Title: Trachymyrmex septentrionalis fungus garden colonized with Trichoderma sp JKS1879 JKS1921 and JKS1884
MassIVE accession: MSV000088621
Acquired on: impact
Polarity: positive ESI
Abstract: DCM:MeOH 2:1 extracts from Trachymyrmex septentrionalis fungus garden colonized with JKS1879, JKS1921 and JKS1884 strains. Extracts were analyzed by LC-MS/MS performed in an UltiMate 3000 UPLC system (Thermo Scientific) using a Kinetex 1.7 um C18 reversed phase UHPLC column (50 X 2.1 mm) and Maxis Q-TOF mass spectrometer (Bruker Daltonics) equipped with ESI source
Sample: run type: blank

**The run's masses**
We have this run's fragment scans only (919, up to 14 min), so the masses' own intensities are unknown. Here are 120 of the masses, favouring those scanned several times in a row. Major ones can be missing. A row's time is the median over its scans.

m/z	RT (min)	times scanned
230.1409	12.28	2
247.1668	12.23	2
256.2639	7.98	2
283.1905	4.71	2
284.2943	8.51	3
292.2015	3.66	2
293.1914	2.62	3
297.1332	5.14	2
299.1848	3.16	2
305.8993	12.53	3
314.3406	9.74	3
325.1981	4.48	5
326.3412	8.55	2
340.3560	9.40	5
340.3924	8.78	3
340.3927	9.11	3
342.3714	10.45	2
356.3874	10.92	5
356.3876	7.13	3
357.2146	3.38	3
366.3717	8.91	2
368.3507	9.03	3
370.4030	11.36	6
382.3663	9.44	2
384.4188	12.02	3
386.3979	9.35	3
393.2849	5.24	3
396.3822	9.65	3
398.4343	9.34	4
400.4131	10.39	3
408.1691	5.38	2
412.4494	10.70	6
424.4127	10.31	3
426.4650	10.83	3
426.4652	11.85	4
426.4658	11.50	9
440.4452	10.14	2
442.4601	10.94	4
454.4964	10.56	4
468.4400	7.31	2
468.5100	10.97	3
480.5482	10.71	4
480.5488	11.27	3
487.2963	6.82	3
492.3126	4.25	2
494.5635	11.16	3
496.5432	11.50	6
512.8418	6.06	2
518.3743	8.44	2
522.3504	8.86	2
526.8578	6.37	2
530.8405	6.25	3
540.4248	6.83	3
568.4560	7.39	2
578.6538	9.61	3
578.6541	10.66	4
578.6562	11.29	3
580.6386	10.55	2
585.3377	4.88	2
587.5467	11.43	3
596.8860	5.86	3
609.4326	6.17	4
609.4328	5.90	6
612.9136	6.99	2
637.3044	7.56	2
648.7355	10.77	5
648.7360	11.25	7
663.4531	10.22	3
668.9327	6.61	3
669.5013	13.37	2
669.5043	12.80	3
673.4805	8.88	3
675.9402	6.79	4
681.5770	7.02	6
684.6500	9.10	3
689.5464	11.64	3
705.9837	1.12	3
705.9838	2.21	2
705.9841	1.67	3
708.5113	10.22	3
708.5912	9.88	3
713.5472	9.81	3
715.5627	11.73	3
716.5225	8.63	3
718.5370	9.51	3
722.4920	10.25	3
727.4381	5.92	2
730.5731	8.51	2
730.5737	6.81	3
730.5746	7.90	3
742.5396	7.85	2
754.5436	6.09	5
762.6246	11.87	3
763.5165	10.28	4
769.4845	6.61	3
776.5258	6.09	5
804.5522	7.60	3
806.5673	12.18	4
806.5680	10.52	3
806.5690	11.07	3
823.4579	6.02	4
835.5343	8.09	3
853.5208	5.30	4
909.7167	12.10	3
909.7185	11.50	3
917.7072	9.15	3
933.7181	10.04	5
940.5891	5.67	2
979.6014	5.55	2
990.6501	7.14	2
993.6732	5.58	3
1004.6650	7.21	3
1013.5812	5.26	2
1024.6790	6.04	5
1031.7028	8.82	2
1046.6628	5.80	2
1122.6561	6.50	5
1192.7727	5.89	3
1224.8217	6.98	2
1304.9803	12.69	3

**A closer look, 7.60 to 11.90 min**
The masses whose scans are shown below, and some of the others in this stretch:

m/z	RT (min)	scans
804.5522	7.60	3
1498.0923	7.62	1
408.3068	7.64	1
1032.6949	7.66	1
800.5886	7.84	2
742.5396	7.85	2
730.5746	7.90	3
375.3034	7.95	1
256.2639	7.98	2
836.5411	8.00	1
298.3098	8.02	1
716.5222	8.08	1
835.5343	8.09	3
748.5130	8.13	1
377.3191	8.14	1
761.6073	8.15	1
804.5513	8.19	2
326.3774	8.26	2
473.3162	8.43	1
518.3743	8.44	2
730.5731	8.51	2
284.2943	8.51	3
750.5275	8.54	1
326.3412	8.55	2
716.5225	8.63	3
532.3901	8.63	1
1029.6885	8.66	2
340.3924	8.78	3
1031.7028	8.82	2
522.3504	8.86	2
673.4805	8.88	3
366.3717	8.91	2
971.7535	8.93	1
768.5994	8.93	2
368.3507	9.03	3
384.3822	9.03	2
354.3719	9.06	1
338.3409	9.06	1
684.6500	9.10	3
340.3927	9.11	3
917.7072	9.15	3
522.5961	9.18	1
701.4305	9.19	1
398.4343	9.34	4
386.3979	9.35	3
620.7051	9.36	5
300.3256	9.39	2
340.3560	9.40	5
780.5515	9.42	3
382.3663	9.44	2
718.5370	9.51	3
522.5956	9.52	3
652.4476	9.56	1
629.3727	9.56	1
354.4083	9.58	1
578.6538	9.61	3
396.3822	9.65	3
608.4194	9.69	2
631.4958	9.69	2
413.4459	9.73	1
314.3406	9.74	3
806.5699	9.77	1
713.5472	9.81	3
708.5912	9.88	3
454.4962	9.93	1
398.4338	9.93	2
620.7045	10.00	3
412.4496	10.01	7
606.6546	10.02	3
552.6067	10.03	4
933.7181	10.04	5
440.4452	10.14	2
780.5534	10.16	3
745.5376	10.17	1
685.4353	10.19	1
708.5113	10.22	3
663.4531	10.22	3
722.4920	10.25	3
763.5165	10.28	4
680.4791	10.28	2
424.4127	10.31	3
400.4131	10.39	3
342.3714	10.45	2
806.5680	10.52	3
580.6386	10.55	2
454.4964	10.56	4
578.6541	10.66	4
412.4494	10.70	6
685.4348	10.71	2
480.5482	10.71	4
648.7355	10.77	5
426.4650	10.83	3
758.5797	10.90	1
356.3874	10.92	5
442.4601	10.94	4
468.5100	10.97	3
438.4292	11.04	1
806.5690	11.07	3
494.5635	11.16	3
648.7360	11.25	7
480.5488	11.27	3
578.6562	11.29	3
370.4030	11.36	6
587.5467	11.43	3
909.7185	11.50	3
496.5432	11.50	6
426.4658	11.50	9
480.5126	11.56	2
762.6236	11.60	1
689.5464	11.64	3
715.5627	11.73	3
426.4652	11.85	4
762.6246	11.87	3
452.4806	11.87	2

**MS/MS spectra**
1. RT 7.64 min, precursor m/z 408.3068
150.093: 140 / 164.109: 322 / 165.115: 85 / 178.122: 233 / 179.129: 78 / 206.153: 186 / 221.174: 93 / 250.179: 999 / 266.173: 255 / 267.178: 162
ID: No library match. Formula: undetermined. Small ions: 164.109 C10H14NO+, 150.093 C9H12NO+.

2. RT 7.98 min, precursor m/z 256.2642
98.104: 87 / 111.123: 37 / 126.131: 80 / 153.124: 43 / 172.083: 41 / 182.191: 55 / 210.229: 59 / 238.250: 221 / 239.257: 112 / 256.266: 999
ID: Tentative composition C16H34NO+. A better scan would help confirm this.

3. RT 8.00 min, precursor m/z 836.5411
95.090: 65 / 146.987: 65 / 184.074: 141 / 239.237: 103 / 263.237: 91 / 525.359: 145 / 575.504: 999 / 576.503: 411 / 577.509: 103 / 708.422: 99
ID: Likely formula C46H78NO10P ([M+H]+, ion C46H79NO10P+).
Annotated peaks:
- 708.422 C38H63NO9P+
- 576.503 C36H66NO4+
- 575.504 C37H67O4+
- 263.237 C18H31O+
- 239.237 C16H31O+
- 184.074 C5H15NO4P+

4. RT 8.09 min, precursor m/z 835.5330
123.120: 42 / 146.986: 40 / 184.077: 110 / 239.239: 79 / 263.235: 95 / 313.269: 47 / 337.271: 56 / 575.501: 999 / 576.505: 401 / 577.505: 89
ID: A weak lead: PI 34:2, C43H79O13P, [M+H]+.
Annotated peaks:
- 239.239 C16H31O+

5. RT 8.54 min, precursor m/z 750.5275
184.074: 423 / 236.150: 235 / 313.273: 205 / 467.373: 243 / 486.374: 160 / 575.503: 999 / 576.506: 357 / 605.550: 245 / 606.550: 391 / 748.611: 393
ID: Tentative composition C39H77NO10P+. Likely class: Glycerophospholipids.
Annotated peaks:
- 606.550 C38H72NO4+
- 486.374 C27H53NO4P+
- 467.373 C28H51O5+
- 313.273 C19H37O3+
- 236.150 C10H22NO5+
- 184.074 C5H15NO4P+

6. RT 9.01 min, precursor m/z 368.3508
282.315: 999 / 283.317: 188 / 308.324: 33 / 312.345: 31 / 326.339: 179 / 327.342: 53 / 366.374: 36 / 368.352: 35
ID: Ion formula C23H46NO2+; adduct and structure open. A better scan would help confirm this.

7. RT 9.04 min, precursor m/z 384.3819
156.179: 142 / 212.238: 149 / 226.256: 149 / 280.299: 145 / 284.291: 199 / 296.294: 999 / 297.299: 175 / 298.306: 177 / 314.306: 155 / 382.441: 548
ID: Tentative composition C24H50NO2+. A better scan would help confirm this.

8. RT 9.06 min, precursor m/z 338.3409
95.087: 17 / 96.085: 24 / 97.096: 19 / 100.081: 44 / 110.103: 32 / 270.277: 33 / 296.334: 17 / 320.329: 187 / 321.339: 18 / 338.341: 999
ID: Tentative composition C22H44NO+. The call may need more than this one scan.

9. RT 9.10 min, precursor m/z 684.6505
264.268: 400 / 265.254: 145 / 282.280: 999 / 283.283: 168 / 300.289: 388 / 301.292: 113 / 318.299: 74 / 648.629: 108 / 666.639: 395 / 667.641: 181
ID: A weak lead: Cer 42:0;O4, C42H85NO5, [M+H]+.
Annotated peaks:
- 666.639 C42H84NO4+ (H2O lost)
- 648.629 C42H82NO3+ (2 H2O lost)
- 282.280 C18H36NO+
- 265.254 C18H33O+
- 264.268 C18H34N+

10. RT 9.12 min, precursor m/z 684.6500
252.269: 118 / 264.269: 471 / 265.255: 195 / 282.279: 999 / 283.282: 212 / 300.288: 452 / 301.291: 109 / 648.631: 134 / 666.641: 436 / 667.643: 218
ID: A weak lead: Cer 42:0;O4, C42H85NO5, [M+H]+.
Annotated peaks:
- 666.641 C42H84NO4+ (H2O lost)
- 648.631 C42H82NO3+ (2 H2O lost)
- 282.279 C18H36NO+
- 265.255 C18H33O+
- 264.269 C18H34N+
- 252.269 C17H34N+

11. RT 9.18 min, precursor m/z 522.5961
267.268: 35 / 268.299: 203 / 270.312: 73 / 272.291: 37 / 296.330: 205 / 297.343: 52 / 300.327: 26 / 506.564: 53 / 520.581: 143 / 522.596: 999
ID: Ion formula C36H76N+; adduct and structure open. A better scan would help confirm this.

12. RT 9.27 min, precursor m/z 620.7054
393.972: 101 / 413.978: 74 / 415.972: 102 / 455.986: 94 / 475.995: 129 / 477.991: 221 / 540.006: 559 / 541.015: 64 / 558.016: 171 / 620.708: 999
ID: Reads as inorganic or metal-containing ion.

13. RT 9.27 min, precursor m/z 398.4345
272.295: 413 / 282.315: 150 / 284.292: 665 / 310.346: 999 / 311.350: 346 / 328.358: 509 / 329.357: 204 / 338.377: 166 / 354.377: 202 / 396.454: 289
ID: Tentative composition C26H56NO+.

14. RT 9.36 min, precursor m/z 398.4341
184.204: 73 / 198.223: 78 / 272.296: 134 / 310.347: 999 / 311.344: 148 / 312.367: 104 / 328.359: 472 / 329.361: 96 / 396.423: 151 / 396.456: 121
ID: Tentative composition C26H56NO+.
Annotated peaks:
- 328.359 C21H46NO+ (C5H10 lost)
- 310.347 C21H44N+ (C5H12O lost)
- 272.296 C17H38NO+
- 198.223 C13H28N+

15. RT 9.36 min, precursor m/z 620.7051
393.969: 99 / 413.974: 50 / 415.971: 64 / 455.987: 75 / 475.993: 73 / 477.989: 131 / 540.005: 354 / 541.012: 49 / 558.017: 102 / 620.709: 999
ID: Reads as inorganic or metal-containing ion.

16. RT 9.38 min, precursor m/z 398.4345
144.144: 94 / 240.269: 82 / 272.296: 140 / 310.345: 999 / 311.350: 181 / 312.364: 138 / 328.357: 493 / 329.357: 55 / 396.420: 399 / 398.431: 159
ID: Tentative composition C26H56NO+. A better scan would help confirm this.

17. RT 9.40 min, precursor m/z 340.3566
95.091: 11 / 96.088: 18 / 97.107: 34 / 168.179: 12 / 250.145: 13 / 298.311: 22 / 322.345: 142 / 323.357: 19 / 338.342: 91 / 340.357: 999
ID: Tentative composition C22H46NO+.

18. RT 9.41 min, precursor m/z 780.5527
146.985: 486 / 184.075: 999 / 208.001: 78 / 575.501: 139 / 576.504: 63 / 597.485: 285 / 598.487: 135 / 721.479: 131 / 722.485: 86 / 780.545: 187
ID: Tentative composition C42H80NNaO8P+. Likely class: Glycerophospholipids.
Annotated peaks:
- 721.479 C39H71NaO8P+ (C3H9N lost)
- 146.985 C4H4O4P+

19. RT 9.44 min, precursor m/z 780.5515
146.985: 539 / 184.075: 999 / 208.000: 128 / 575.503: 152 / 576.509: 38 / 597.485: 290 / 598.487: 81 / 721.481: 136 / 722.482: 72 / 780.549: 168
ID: Tentative composition C42H80NNaO8P+. Likely class: Glycerophospholipids.
Annotated peaks:
- 780.549 C42H80NNaO8P+ (precursor)
- 722.482 C38H70NNaO8P+ (C4H10 lost)
- 721.481 C39H71NaO8P+ (C3H9N lost)
- 208.000 C3H8NNaO6P+
- 146.985 C4H4O4P+

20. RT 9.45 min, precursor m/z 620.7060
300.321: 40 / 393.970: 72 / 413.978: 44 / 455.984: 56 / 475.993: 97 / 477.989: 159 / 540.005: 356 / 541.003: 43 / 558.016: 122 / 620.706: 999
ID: Reads as inorganic or metal-containing ion.

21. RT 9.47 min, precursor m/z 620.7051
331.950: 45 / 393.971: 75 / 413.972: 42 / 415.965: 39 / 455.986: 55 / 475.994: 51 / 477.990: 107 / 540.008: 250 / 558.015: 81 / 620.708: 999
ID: Reads as inorganic or metal-containing ion.

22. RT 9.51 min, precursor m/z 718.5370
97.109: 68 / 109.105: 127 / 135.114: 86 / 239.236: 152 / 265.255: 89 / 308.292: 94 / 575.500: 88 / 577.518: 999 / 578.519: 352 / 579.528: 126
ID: Level 3: PE 34:1 | C39H76NO8P | [M+H]+.
Annotated peaks:
- 265.255 C18H33O+

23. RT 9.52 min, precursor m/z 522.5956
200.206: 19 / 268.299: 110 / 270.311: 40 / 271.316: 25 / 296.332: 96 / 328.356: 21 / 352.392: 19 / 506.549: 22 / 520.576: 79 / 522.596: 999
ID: Ion formula C36H76N+; adduct and structure open.

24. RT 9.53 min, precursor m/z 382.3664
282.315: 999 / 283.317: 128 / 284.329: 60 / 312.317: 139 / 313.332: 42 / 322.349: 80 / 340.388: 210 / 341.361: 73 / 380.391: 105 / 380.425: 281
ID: Likely formula C24H47NO2 ([M+H]+, ion C24H48NO2+).
Annotated peaks:
- 322.349 C22H44N+ (C2H4O2 lost)
- 282.315 C19H40N+

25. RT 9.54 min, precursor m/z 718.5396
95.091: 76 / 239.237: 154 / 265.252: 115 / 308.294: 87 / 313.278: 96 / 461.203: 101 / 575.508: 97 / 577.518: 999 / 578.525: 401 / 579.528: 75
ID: phosphatidylethanolamine; PE 34:1; C39H76NO8P; [M+H]+.
Annotated peaks:
- 575.508 C37H67O4+
- 265.252 C18H33O+
- 239.237 C16H31O+

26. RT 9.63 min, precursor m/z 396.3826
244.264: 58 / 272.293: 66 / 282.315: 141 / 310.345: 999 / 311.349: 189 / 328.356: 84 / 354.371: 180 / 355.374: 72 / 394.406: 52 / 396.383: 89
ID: Tentative composition C25H50NO2+. The call may need more than this one scan.

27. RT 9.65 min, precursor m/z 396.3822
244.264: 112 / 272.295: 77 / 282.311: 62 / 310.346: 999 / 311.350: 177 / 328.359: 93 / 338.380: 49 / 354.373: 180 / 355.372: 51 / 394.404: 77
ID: Tentative composition C25H50NO2+.
Annotated peaks:
- 354.373 C23H48NO+ (C2H2O lost)
- 338.380 C23H48N+ (C2H2O2 lost)
- 328.359 C21H46NO+ (C4H4O lost)
- 310.346 C21H44N+ (C4H6O2 lost)
- 272.295 C17H38NO+
- 244.264 C15H34NO+

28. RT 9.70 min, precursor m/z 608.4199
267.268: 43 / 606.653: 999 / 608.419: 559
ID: Tentative composition C36H60NNaO3P+. Another ion of the same compound would help confirm this.

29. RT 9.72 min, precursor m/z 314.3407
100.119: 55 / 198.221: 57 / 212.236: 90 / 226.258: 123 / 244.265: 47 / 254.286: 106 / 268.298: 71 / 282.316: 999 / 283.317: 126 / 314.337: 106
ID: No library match. Formula candidates: C20H44NO+ 0.54. The first would be C20H43NO as [M+H]+. Assuming C20H44NO+: fragment formulas: 282.316 C19H40N+, 254.286 C17H36N+, 244.265 C15H34NO+, 198.221 C13H28N+. Mass differences fit CH4O to 282.316.

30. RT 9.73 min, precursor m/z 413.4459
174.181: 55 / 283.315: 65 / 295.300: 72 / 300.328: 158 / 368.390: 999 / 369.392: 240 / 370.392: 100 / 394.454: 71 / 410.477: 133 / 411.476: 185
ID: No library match. Formula candidates: C26H57N2O+ 0.19. Mass differences fit C2H7N to 368.390.

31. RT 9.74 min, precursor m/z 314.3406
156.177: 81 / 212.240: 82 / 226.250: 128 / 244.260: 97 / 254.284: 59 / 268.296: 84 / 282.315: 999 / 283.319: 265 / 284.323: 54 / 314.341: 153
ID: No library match. Formula candidates: C20H44NO+ 0.38. Mass differences fit CH4O to 282.315.

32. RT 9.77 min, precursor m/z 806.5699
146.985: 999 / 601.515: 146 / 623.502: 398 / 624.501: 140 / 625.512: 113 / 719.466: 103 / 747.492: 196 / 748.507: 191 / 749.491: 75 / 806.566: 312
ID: Probably PC 38:6, C46H80NO8P, as [M+H]+.
Annotated peaks:
- 806.566 C46H81NO8P+ (precursor)
- 748.507 C43H73O8P+•
- 719.466 C41H68O8P+ (C5H13N lost)
- 146.985 C4H4O4P+

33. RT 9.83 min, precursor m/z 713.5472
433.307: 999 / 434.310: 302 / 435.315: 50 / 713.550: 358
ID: Tentative composition C46H74NaO4+. Likely class: Steroids and steroid derivatives.
Annotated peaks:
- 713.550 C46H74NaO4+ (precursor)
- 433.307 C28H42NaO2+

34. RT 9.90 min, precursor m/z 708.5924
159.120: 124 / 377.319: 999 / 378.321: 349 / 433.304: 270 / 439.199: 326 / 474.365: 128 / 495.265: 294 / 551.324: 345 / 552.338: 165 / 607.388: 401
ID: Tentative composition C46H78NO4+. Much of the strong signal is not assigned to this ion.

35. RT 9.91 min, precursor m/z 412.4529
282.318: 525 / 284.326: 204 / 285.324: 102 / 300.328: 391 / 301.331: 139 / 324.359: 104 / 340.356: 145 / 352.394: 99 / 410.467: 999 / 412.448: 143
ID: Tentative composition C27H58NO+. A better scan would help confirm this. Much of the strong signal is not assigned to this ion.

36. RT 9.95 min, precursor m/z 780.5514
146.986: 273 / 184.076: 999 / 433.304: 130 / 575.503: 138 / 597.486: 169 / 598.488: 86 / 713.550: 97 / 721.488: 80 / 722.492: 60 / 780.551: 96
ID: Tentative composition C42H80NNaO8P+.
Annotated peaks:
- 780.551 C42H80NNaO8P+ (precursor)
- 146.986 C4H4O4P+

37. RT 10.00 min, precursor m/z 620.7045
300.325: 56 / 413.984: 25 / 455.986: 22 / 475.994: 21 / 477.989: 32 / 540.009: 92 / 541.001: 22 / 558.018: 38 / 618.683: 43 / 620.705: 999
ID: Reads as inorganic or metal-containing ion. A better scan would help confirm this.

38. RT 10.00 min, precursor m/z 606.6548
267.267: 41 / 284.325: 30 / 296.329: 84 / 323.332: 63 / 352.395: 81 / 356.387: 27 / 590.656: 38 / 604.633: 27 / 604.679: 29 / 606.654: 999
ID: Reads as siloxane background ion. A better scan would help confirm this.

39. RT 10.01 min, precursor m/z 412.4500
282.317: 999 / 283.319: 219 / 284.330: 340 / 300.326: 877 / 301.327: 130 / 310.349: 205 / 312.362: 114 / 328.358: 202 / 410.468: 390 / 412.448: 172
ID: Tentative composition C27H58NO+.
Annotated peaks:
- 328.358 C21H46NO+ (C6H12 lost)
- 312.362 C21H46N+
- 310.349 C21H44N+
- 300.326 C19H42NO+
- 282.317 C19H40N+

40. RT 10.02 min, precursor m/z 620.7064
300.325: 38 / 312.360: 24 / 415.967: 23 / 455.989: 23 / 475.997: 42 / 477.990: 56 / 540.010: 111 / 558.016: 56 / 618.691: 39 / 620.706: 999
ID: Reads as inorganic or metal-containing ion. A better scan would help confirm this.

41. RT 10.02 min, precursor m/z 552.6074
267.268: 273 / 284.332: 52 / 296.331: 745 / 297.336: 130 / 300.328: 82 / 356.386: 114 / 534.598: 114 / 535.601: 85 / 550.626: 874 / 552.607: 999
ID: Tentative composition C37H78NO+.
Annotated peaks:
- 552.607 C37H78NO+ (precursor)
- 534.598 C37H76N+ (H2O lost)
- 300.328 C19H42NO+
- 296.331 C20H42N+
- 284.332 C19H42N+
- 267.268 C18H35O+

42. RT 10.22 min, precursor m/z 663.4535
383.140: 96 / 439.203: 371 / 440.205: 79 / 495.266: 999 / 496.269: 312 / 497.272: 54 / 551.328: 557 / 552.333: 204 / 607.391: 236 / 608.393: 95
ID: Tris(2,4-di-tert-butylphenyl)phosphate, C42H63O4P, [M+H]+, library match (level 2). SMILES CC(C)(C)c1ccc(OP(=O)(Oc2ccc(C(C)(C)C)cc2C(C)(C)C)Oc2ccc(C(C)(C)C)cc2C(C)(C)C)c(C(C)(C)C)c1.
Annotated peaks:
- 607.391 C38H56O4P+ (C4H8 lost)
- 551.328 C34H48O4P+
- 495.266 C30H40O4P+
- 439.203 C26H32O4P+
- 383.140 C22H24O4P+

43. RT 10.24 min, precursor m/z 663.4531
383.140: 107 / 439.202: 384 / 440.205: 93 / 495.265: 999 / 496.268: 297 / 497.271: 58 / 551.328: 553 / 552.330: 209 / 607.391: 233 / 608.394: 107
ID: Tris(2,4-di-tert-butylphenyl)phosphate, C42H63O4P, [M+H]+, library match (level 2). SMILES C(C)(C)(C)c1ccc(OP(=O)(Oc2ccc(C(C)(C)C)cc2C(C)(C)C)Oc2ccc(C(C)(C)C)cc2C(C)(C)C)c(C(C)(C)C)c1.
Annotated peaks:
- 607.391 C38H56O4P+ (C4H8 lost)
- 551.328 C34H48O4P+
- 495.265 C30H40O4P+
- 439.202 C26H32O4P+
- 383.140 C22H24O4P+

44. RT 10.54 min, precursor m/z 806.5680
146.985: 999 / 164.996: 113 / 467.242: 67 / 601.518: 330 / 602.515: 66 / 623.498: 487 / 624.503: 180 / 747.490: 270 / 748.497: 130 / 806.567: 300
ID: Tentative composition C44H82NNaO8P+.
Annotated peaks:
- 806.567 C44H82NNaO8P+ (precursor)
- 748.497 C40H72NNaO8P+ (C4H10 lost)
- 146.985 C4H4O4P+

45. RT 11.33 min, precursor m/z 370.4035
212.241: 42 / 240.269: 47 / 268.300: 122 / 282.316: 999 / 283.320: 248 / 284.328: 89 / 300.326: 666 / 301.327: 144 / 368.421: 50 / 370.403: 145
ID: Ion formula C24H52NO+; adduct and structure open. Likely class: Organonitrogen compounds.
Annotated peaks:
- 370.403 C24H52NO+ (precursor)
- 300.326 C19H42NO+ (C5H10 lost)
- 282.316 C19H40N+ (C5H12O lost)
- 268.300 C18H38N+
- 240.269 C16H34N+

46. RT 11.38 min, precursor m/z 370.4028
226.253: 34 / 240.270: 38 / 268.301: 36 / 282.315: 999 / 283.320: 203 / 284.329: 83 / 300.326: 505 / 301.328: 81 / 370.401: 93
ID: Ion formula C24H52NO+; adduct and structure open.
Annotated peaks:
- 300.326 C19H42NO+ (C5H10 lost)
- 282.315 C19H40N+ (C5H12O lost)

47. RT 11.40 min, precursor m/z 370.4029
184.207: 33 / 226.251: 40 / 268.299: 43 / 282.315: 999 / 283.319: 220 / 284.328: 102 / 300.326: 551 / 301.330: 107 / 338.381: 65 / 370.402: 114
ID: Ion formula C24H52NO+; adduct and structure open.
Annotated peaks:
- 370.402 C24H52NO+ (precursor)
- 338.381 C23H48N+ (CH4O lost)
- 300.326 C19H42NO+ (C5H10 lost)
- 282.315 C19H40N+ (C5H12O lost)

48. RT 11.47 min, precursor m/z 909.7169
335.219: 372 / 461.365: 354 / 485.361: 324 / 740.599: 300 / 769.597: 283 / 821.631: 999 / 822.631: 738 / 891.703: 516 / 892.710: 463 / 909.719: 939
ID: Tentative composition C55H98NaO8+.
Annotated peaks:
- 909.719 C55H98NaO8+ (precursor)
- 891.703 C55H96NaO7+ (H2O lost)
- 821.631 C50H86NaO7+ (C5H12O lost)
- 485.361 C29H50NaO4+
- 335.219 C18H32NaO4+

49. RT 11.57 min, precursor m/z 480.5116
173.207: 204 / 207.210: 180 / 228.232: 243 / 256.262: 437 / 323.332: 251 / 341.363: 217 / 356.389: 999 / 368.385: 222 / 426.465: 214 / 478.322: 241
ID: Tentative composition C32H66NO+.

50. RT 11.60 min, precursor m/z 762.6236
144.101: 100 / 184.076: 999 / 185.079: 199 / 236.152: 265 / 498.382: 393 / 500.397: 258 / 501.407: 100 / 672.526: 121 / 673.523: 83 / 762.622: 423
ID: DGTS or DGTA betaine lipid; DGTS 36:3; C46H83NO7; [M+H]+.
Annotated peaks:
- 762.622 C46H84NO7+ (precursor)
- 500.397 C28H54NO6+
- 498.382 C28H52NO6+
- 236.152 C10H22NO5+
- 184.076 C12H10NO+

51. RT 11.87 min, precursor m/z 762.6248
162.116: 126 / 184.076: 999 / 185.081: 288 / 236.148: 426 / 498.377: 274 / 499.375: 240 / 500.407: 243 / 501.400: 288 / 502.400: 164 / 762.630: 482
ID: [M+H]+ of DGTS 36:3, C46H83NO7 (rule-based lipid annotation).
Annotated peaks:
- 762.630 C46H84NO7+ (precursor)
- 501.400 C32H53O4+

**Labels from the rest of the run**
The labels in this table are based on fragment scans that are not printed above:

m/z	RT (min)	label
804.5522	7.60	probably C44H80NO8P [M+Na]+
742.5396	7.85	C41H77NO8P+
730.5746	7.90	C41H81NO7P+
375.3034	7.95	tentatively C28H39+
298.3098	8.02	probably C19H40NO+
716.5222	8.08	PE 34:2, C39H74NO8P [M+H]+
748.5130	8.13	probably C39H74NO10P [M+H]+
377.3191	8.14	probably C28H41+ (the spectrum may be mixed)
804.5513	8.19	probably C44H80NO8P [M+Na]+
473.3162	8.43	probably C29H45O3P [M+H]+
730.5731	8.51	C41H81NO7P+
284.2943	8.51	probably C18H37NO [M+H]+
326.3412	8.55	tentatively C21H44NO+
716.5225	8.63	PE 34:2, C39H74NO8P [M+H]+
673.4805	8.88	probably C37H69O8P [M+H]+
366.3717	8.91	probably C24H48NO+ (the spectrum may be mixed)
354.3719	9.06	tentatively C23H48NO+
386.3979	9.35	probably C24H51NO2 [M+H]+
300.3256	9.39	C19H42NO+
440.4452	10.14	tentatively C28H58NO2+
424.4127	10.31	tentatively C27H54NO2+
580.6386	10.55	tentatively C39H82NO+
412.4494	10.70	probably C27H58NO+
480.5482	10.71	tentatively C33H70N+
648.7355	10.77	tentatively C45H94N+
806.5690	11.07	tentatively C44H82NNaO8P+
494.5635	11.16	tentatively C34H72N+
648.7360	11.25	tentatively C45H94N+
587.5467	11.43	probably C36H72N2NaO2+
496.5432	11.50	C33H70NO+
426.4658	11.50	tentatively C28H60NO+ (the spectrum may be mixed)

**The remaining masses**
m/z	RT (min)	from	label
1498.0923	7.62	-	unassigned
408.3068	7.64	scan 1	unassigned
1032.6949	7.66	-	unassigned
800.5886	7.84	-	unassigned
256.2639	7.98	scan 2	tentatively C16H34NO+
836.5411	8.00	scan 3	probably C46H78NO10P [M+H]+
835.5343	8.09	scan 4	tentatively PI 34:2, C43H79O13P [M+H]+
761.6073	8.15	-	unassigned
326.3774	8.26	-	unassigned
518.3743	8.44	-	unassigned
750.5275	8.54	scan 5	tentatively C39H77NO10P+
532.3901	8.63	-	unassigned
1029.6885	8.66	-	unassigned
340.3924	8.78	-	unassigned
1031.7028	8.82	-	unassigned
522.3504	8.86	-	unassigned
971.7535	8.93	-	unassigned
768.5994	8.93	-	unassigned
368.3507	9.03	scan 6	probably C23H46NO2+
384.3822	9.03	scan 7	tentatively C24H50NO2+
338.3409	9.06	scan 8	tentatively C22H44NO+
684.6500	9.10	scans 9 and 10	tentatively Cer 42:0;O4, C42H85NO5 [M+H]+
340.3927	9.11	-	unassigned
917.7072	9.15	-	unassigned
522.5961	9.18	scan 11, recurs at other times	probably C36H76N+ (perhaps background, or a peak's tail)
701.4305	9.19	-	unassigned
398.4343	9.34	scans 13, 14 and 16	tentatively C26H56NO+
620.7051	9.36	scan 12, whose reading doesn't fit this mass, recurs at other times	unassigned (perhaps background, or a peak's tail)
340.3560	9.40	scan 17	tentatively C22H46NO+
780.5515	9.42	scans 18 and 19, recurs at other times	tentatively C42H80NNaO8P+ (perhaps background, or a peak's tail)
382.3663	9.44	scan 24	probably C24H47NO2 [M+H]+
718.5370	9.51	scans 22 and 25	PE 34:1, C39H76NO8P [M+H]+
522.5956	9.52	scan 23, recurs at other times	probably C36H76N+ (perhaps background, or a peak's tail)
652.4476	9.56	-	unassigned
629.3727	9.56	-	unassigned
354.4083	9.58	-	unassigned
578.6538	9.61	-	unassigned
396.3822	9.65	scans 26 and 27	tentatively C25H50NO2+
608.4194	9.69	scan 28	tentatively C36H60NNaO3P+
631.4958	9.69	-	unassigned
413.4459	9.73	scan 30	unassigned
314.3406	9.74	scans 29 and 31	unassigned
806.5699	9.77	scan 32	likely PC 38:6, C46H80NO8P [M+H]+
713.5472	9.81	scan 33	tentatively C46H74NaO4+
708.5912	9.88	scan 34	tentatively C46H78NO4+ (the spectrum may be mixed)
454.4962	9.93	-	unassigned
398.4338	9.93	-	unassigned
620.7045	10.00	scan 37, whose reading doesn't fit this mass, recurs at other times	unassigned (perhaps background, or a peak's tail)
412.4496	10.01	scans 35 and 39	tentatively C27H58NO+ (the spectrum may be mixed)
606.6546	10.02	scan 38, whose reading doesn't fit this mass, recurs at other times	unassigned (perhaps background, or a peak's tail)
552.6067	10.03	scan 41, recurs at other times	tentatively C37H78NO+ (perhaps background, or a peak's tail)
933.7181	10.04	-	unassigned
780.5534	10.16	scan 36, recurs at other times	tentatively C42H80NNaO8P+ (perhaps background, or a peak's tail)
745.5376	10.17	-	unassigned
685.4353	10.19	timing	probably [M+Na]+ of the molecule that gives 663.4531 (putatively Tris(2,4-di-tert-butylphenyl)phosphate), usually a lab contaminant
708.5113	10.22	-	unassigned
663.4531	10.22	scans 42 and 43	putatively Tris(2,4-di-tert-butylphenyl)phosphate, C42H63O4P [M+H]+, usually a lab contaminant
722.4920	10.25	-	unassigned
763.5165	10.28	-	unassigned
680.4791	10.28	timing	probably [M+NH4]+ of the molecule that gives 663.4531 (putatively Tris(2,4-di-tert-butylphenyl)phosphate), usually a lab contaminant
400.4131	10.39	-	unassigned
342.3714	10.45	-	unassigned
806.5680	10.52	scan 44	tentatively C44H82NNaO8P+
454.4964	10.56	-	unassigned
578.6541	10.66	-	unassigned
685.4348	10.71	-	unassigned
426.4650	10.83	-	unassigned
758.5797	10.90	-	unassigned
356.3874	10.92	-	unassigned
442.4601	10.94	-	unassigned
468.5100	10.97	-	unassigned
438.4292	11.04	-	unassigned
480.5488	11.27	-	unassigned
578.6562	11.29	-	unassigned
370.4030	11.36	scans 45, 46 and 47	C24H52NO+
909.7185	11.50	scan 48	tentatively C55H98NaO8+
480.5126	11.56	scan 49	tentatively C32H66NO+
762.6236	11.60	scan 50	DGTS 36:3, C46H83NO7 [M+H]+
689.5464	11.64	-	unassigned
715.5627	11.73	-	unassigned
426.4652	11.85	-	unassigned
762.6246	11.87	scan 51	DGTS 36:3, C46H83NO7 [M+H]+
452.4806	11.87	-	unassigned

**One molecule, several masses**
- At 10.22 min, 3 masses probably come from one molecule, putatively Tris(2,4-di-tert-butylphenyl)phosphate (C42H63O4P), usually a lab contaminant: 663.4531 [M+H]+, 685.4353 [M+Na]+ and 680.4791 [M+NH4]+.